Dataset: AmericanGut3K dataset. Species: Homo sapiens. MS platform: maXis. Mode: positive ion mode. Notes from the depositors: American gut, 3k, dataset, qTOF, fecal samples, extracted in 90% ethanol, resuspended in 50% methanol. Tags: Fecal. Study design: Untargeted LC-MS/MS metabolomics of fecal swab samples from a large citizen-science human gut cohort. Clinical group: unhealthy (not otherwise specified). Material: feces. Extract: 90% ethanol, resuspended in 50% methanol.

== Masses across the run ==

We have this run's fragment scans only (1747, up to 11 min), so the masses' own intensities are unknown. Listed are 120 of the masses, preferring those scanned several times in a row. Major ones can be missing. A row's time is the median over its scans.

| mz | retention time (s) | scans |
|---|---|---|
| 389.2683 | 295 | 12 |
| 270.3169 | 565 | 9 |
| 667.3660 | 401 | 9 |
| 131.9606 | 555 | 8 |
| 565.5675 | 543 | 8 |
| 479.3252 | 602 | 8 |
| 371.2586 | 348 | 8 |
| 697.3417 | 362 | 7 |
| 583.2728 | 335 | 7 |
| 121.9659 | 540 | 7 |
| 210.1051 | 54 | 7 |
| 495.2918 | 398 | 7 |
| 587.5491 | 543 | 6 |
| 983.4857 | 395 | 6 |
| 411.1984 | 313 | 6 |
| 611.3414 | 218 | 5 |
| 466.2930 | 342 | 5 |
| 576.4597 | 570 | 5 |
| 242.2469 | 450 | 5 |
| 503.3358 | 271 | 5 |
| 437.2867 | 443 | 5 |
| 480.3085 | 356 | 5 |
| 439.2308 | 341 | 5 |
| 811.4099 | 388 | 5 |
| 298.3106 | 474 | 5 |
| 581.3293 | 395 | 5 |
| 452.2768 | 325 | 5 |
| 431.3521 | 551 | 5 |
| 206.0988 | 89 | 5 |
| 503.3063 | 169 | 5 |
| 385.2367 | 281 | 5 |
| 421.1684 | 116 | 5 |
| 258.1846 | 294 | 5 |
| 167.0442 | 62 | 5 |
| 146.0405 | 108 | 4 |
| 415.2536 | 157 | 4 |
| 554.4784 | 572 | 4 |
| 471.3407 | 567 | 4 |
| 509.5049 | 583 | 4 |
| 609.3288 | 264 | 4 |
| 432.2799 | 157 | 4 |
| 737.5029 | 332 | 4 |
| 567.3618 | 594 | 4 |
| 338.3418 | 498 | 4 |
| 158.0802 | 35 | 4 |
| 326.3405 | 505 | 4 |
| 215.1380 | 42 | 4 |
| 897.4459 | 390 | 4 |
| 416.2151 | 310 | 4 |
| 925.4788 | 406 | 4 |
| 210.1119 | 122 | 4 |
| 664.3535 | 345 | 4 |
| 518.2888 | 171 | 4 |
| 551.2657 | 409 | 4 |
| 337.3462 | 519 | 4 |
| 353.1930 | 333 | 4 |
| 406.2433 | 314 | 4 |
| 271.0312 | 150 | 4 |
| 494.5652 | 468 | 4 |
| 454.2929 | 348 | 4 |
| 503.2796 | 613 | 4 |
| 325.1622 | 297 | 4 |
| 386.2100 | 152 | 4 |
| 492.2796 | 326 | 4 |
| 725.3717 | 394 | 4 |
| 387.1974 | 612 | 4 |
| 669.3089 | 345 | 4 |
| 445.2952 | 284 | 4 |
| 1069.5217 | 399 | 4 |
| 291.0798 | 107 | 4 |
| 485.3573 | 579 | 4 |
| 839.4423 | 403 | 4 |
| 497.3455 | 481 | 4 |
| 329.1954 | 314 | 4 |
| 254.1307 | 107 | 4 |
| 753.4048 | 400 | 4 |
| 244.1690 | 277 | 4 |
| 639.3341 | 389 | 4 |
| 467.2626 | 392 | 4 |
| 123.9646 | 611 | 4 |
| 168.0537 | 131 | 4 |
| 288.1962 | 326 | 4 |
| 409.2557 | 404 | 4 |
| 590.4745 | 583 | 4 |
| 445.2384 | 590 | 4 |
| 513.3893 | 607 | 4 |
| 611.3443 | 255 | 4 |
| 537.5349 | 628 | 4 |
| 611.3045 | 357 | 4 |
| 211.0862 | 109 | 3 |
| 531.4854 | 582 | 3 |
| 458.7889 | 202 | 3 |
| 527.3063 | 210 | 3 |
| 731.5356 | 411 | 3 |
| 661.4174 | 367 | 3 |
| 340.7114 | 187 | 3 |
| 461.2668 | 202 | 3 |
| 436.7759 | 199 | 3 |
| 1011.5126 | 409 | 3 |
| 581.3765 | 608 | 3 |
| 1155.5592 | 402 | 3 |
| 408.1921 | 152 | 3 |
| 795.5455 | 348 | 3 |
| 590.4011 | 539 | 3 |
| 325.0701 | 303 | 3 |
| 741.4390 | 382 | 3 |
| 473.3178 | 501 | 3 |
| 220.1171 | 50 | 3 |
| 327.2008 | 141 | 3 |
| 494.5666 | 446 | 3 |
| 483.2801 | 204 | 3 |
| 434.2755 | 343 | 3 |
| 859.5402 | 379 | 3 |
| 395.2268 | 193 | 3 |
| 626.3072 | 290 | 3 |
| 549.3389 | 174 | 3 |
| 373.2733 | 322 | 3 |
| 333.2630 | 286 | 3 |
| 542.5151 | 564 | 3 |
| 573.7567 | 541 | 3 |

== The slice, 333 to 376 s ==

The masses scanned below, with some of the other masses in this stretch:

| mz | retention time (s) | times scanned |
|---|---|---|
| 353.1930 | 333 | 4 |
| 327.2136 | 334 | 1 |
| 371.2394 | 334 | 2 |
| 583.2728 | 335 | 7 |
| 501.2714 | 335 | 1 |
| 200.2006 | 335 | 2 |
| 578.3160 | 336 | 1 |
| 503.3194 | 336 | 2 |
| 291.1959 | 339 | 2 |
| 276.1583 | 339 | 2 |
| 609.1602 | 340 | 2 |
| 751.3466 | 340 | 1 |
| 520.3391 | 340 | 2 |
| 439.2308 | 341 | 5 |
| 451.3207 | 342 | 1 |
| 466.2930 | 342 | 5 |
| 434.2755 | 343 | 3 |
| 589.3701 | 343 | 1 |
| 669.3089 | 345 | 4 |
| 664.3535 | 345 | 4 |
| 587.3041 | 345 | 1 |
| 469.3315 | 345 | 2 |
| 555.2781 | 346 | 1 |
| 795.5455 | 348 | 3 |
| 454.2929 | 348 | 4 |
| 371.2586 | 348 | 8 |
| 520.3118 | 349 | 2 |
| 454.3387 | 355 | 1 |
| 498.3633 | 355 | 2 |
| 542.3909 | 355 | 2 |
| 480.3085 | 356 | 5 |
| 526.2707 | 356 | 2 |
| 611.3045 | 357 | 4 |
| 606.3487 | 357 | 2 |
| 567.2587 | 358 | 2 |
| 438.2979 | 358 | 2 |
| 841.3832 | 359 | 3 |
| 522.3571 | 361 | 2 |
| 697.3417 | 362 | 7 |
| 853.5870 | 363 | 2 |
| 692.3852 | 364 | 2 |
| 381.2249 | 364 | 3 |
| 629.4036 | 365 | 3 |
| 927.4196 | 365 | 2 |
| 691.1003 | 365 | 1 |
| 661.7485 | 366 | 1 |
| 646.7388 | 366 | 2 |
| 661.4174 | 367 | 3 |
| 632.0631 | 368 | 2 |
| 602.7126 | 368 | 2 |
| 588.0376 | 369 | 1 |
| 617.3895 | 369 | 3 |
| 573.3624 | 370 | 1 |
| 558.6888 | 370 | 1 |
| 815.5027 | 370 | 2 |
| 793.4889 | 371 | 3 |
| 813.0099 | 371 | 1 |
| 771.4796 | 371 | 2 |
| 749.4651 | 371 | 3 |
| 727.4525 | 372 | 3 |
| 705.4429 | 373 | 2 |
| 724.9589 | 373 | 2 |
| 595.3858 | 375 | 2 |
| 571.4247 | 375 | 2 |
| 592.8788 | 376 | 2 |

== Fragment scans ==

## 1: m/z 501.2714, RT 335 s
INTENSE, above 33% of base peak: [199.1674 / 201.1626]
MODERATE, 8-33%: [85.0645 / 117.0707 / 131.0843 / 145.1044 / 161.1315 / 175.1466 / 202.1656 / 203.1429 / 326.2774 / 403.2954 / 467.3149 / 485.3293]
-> Best ion formula, uncertain: C25H41O10+. This scan alone may not settle the call.

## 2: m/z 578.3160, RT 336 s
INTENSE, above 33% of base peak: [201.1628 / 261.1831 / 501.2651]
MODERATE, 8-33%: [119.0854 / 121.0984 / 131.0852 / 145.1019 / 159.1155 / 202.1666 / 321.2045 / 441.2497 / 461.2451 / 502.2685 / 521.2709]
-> Best ion formula, uncertain: C27H48NO12+.
Peaks: 501.2651 C25H41O10+ (C2H7NO2 lost) | 321.2045 C19H29O4+ | 261.1831 C17H25O2+ | 201.1628 C15H21+ | 159.1155 C12H15+ | 131.0852 C10H11+ | 119.0854 C9H11+

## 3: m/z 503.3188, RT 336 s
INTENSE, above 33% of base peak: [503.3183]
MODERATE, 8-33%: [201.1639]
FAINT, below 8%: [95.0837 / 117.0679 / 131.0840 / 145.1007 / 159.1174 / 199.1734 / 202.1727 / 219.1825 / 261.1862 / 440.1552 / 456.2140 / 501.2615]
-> By mass alone: 159.1174 C12H15+, 145.1007 C11H13+.

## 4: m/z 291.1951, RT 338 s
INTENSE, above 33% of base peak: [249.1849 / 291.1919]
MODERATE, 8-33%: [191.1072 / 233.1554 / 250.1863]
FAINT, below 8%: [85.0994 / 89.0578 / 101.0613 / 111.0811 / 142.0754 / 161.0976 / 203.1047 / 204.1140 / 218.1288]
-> The ion is C18H27O3+. This scan alone may not settle the call.
Structure candidates for C18H26O3 [M+H]+, most likely first: Octinoxate, CCCCC(CC)COC(=O)C=Cc1ccc(OC)cc1, p=0.23 | COc1cc(C)c(OC(C)=O)c2c1C(C)CCC2C(C)C, p=0.03 | other, p=0.74
Peaks: 291.1919 C18H27O3+ precursor | 249.1849 C16H25O2+ (C2H2O lost) | 191.1072 C12H15O2+

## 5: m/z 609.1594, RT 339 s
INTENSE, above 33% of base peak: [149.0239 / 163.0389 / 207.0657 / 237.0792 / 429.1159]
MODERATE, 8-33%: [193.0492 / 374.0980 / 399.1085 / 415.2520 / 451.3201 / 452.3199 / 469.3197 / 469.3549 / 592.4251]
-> Best ion formula, uncertain: C31H29O13+.
Peaks: 429.1159 C22H21O9+ | 399.1085 C21H19O8+ | 374.0980 C19H18O8+• | 207.0657 C11H11O4+ | 193.0492 C10H9O4+ | 163.0389 C9H7O3+ | 149.0239 C8H5O3+

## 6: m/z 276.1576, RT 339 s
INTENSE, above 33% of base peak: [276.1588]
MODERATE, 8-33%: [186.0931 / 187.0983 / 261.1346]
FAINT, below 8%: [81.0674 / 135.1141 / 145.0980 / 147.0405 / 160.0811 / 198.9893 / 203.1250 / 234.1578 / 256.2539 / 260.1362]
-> Best ion formula, uncertain: C16H22NO3+. This scan alone may not settle the call.

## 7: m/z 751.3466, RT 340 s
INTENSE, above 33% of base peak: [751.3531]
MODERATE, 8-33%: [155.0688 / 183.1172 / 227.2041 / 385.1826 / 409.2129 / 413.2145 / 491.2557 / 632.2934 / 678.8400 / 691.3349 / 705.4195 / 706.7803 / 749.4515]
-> Best ion formula, uncertain: C36H56NaO15+. This scan alone may not settle the call.

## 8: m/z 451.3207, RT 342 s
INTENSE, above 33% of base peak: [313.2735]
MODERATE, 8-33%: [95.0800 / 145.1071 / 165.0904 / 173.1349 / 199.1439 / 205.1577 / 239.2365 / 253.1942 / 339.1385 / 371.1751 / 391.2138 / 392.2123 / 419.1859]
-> Best ion formula, uncertain: C30H43O3+.
Peaks: 313.2735 C19H37O3+ | 253.1942 C19H25+ | 239.2365 C16H31O+ | 205.1577 C14H21O+ | 165.0904 C10H13O2+

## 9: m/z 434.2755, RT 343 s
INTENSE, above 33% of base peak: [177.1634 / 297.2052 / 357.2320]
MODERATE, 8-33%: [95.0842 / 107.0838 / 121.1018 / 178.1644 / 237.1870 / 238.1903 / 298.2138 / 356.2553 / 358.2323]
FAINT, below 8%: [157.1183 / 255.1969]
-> Likely formula C21H36O8 ([M+NH4]+, ion C21H40NO8+). This scan alone may not settle the call.
Structure candidates for C21H36O8 [M+NH4]+, most likely first: CC(=CCCC(C)OC1OC(CO)C(O)C(O)C1O)CCC1CC(=O)OC1(C)C, p=0.12 | other, p=0.88
Peaks: 297.2052 C17H29O4+ | 177.1634 C13H21+ | 121.1018 C9H13+

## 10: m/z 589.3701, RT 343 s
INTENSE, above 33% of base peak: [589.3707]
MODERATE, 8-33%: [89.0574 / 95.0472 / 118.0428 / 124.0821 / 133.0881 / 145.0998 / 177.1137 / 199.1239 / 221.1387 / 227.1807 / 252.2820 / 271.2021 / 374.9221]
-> Not annotated.

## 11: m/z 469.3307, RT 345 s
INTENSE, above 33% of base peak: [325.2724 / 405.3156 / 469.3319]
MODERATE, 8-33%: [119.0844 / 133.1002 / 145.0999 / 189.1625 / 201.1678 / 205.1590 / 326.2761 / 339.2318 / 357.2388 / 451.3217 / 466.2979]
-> The ion is C30H45O4+.
Structure candidates, most likely first: Quillaic acid, CC1(C)CCC2(C(=O)O)C(O)CC3(C)C(=CCC4C5(C)CCC(O)C(C)(C=O)C5CCC43C)C2C1 as [M+H-H2O]+, p=0.18 | CC1CCC2(C(=O)O)CCC3(C)C(=CCC4C5(C)CCC(=O)C(C)(C)C5C(O)CC43C)C2C1(C)O as [M+H-H2O]+, p=0.08 | actinidic acid, C=C1CCC2(C(=O)O)CCC3(C)C(=CCC4C5(C)CC(O)C(O)C(C)(CO)C5CCC43C)C2C1C as [M+H-H2O]+, p=0.07 | Liquidambaric lactone, CC1(C)CCC23CCC4(C)C5(C)CCC6C(C)(C)C(=O)CCC6(C)C5C5OC5C4(OC2=O)C3C1 as [M+H]+, p=0.05 | other, p=0.62
Peaks: 469.3319 C30H45O4+ precursor | 451.3217 C30H43O3+ (H2O lost) | 405.3156 C29H41O+ (CH2O2 + H2O lost) | 339.2318 C23H31O2+ | 325.2724 C20H37O3+ | 205.1590 C14H21O+ | 189.1625 C14H21+ | 145.0999 C11H13+ | 133.1002 C10H13+ | 119.0844 C9H11+

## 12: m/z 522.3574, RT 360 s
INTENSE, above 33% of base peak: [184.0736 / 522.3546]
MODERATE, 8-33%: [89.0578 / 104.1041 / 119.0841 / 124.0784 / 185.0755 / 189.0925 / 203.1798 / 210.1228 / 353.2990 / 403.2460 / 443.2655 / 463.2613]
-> The ion is C26H53NO7P+. This scan alone may not settle the call.

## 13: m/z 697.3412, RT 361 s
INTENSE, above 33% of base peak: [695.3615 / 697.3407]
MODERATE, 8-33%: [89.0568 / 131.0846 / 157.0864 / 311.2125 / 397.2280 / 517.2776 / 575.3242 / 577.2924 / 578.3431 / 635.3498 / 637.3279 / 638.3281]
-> Best ion formula, uncertain: C33H54NaO14+. This scan alone may not settle the call.

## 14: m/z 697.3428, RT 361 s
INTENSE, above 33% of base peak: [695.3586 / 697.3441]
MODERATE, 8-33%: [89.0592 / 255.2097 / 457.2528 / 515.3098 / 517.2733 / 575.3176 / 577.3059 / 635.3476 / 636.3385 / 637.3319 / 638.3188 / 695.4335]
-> Best ion formula, uncertain: C33H54NaO14+. This scan alone may not settle the call.

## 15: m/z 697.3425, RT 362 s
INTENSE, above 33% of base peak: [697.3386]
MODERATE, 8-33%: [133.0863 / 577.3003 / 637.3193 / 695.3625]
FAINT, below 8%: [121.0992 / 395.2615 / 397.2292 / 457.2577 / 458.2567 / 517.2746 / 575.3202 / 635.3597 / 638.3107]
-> Best ion formula, uncertain: C33H54NaO14+. This scan alone may not settle the call.

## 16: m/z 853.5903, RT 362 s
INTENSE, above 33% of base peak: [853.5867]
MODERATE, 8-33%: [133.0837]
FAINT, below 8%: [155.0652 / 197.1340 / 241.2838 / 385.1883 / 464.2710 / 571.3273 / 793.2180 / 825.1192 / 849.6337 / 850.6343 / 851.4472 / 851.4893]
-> Best ion formula, uncertain: C42H86NaO15+. Another ion of the same compound would help confirm this.

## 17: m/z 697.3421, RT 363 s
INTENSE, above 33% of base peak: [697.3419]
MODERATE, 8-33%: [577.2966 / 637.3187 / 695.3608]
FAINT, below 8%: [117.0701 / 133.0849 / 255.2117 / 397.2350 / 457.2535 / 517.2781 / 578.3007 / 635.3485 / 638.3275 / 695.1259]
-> Best ion formula, uncertain: C33H54NaO14+. This scan alone may not settle the call.
Peaks: 697.3419 C33H54NaO14+ precursor | 637.3187 C31H50NaO12+ (C2H4O2 lost) | 517.2781 C27H42NaO8+ | 457.2535 C25H38NaO6+ | 397.2350 C23H34NaO4+ | 255.2117 C19H27+ | 133.0849 C6H13O3+ | 117.0701 C9H9+

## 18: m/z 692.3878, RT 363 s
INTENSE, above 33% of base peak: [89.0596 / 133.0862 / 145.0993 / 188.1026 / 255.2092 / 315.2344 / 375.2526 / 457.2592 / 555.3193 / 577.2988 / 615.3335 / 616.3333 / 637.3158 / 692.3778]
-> By mass alone: 133.0862 C6H13O3+, 89.0596 C4H9O2+. Possible markers: 133.0862 (polyethylene glycol unit), 89.0596 (polyethylene glycol unit).

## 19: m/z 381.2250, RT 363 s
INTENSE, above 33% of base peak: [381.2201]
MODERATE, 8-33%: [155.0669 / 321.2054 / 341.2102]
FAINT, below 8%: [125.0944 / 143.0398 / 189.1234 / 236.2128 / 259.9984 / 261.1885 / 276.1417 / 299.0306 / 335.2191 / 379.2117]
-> Neutral losses: CH2O2 to 335.2191.

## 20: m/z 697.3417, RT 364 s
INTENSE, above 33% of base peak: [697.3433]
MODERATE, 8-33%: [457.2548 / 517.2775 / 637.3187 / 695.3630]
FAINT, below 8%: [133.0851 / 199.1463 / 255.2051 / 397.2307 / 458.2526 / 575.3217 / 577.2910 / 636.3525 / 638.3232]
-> Best ion formula, uncertain: C33H54NaO14+. This scan alone may not settle the call.
Peaks: 697.3433 C33H54NaO14+ precursor | 637.3187 C31H50NaO12+ (C2H4O2 lost) | 575.3217 C32H47O9+ | 517.2775 C27H42NaO8+ | 458.2526 C23H38O9+• | 457.2548 C25H38NaO6+ | 133.0851 C6H13O3+

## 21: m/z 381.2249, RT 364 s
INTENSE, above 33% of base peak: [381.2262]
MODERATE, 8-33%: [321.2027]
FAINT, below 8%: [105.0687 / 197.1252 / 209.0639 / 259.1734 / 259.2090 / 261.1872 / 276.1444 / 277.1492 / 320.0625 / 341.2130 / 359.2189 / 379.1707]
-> Best ion formula, uncertain: C19H34NaO6+. This scan alone may not settle the call.

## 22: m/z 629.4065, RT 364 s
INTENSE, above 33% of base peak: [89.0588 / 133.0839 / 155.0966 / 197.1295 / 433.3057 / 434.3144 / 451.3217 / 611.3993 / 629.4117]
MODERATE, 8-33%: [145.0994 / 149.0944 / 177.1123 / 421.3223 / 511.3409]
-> Best ion formula, uncertain: C37H57O8+. This scan alone may not settle the call. Some main peaks are unassigned, so the spectrum may be mixed.

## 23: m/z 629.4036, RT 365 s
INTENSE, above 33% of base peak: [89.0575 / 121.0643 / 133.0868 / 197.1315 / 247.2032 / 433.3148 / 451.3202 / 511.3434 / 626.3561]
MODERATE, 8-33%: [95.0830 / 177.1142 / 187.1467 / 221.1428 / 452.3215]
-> Best ion formula, uncertain: C37H57O8+.

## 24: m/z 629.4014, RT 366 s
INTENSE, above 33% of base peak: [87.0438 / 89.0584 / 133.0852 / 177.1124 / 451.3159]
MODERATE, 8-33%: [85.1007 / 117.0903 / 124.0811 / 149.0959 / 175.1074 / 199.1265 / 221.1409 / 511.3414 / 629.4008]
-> Best ion formula, uncertain: C37H57O8+. This scan alone may not settle the call.

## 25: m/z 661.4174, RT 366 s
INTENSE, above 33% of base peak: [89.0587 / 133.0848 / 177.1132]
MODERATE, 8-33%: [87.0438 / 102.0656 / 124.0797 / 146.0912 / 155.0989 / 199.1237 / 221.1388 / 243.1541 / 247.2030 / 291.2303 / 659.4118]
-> By mass alone: 146.0912 C5H12N3O2+, 102.0656 C3H8N3O+, 89.0587 C4H9O2+, 87.0438 C4H7O2+. Possible markers: 89.0587 (polyethylene glycol unit).

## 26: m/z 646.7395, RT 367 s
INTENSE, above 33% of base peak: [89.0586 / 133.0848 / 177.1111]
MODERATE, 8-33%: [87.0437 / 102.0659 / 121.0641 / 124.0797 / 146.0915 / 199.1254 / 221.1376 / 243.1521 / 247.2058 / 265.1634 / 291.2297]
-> By mass alone: 146.0915 C5H12N3O2+, 89.0586 C4H9O2+, 87.0437 C4H7O2+. Possible markers: 89.0586 (polyethylene glycol unit).

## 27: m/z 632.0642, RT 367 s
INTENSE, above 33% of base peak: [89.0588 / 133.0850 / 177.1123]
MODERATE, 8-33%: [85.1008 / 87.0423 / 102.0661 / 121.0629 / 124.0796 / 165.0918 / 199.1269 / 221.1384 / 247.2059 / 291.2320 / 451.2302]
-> By mass alone: 89.0588 C4H9O2+, 85.1008 C6H13+. Possible markers: 89.0588 (polyethylene glycol unit).

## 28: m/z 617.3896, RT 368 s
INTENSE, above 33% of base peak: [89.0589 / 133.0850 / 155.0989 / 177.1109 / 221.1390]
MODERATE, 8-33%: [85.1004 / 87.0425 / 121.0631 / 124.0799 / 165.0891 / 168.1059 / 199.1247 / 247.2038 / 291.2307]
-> By mass alone: 89.0589 C4H9O2+, 85.1004 C6H13+. Possible markers: 89.0589 (polyethylene glycol unit).

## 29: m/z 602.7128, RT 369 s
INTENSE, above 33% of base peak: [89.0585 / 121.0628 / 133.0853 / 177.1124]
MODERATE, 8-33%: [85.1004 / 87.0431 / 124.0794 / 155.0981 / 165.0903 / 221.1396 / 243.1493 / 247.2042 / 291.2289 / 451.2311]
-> By mass alone: 87.0431 C4H7O2+, 85.1004 C6H13+.

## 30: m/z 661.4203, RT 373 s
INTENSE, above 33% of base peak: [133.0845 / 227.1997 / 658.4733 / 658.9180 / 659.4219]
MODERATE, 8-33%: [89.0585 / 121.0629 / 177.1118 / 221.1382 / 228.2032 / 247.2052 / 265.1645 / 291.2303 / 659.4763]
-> By mass alone: 89.0585 C4H9O2+. Possible markers: 89.0585 (polyethylene glycol unit).

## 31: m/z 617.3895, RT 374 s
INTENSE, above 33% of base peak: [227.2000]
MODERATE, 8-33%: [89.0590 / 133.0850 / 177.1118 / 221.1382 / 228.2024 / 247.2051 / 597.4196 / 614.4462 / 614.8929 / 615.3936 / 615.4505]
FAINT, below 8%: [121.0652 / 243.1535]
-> By mass alone: 121.0652 C8H9O+, 89.0590 C4H9O2+. Possible markers: 89.0590 (polyethylene glycol unit).

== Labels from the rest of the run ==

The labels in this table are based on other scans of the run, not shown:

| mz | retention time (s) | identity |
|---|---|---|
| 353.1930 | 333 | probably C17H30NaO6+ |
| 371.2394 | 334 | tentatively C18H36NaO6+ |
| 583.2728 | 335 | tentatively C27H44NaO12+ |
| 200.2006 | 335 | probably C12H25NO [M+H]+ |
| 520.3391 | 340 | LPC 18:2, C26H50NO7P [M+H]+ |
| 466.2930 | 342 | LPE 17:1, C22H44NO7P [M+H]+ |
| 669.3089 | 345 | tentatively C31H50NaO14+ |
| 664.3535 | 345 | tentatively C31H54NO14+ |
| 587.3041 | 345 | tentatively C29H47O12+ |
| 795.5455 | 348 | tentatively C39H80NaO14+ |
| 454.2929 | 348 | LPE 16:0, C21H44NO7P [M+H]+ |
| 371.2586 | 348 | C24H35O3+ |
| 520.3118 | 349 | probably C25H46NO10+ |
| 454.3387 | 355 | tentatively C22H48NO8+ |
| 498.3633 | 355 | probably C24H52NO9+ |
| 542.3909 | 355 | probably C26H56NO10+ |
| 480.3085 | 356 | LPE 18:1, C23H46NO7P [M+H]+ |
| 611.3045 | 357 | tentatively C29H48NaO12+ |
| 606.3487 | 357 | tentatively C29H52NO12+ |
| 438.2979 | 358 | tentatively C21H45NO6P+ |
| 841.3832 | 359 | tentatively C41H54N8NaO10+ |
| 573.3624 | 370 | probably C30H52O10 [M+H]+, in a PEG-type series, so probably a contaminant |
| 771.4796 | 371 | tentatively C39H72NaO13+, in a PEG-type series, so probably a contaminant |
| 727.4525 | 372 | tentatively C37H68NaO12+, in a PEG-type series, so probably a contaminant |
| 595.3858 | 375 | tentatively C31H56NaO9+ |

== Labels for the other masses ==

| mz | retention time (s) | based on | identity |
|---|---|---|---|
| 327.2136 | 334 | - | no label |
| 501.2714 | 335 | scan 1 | tentatively C25H41O10+ |
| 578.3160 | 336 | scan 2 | tentatively C27H48NO12+ |
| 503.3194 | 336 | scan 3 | no label |
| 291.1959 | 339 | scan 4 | probably C18H27O3+ |
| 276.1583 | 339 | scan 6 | tentatively C16H22NO3+ |
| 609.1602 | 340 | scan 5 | tentatively C31H29O13+ |
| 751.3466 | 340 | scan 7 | tentatively C36H56NaO15+ |
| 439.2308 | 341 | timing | probably [M+Na]+ of the molecule that gives 434.2755 (C21H36O8) |
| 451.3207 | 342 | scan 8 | tentatively C30H43O3+ |
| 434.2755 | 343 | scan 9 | probably C21H36O8 [M+NH4]+ |
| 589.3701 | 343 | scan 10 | no label |
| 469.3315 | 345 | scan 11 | C30H45O4+ |
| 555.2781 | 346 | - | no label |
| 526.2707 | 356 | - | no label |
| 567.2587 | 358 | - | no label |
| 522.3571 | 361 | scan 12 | probably C26H53NO7P+ |
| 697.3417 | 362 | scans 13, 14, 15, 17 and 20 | tentatively C33H54NaO14+ |
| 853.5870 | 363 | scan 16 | tentatively C42H86NaO15+ |
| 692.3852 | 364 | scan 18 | no label |
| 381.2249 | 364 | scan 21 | tentatively C19H34NaO6+ |
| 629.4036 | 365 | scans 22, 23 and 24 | tentatively C37H57O8+ (the spectrum may be mixed) |
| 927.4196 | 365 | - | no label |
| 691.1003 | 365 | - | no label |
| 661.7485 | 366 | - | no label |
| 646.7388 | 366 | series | likely a PEG-type polymer or detergent, in a series with steps of C2H4O |
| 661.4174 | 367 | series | likely a PEG-type polymer or detergent, in a series with steps of C2H4O |
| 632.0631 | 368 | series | likely a PEG-type polymer or detergent, in a series with steps of C2H4O |
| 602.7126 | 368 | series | likely a PEG-type polymer or detergent, in a series with steps of C2H4O |
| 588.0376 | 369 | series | likely a PEG-type polymer or detergent, in a series with steps of C2H4O |
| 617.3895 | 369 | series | likely a PEG-type polymer or detergent, in a series with steps of C2H4O |
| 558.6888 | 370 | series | likely a PEG-type polymer or detergent, in a series with steps of C2H4O |
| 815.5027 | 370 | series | likely a PEG-type polymer or detergent, in a series with steps of C2H4O |
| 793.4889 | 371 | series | likely a PEG-type polymer or detergent, in a series with steps of C2H4O |
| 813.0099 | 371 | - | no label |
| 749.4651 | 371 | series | likely a PEG-type polymer or detergent, in a series with steps of C2H4O |
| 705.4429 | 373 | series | likely a PEG-type polymer or detergent, in a series with steps of C2H4O |
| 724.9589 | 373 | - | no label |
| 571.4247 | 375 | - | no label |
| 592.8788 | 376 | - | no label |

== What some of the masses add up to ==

- At 343 s, 2 masses probably come from one molecule, C21H36O8: 434.2755 [M+NH4]+ and 439.2308 [M+Na]+.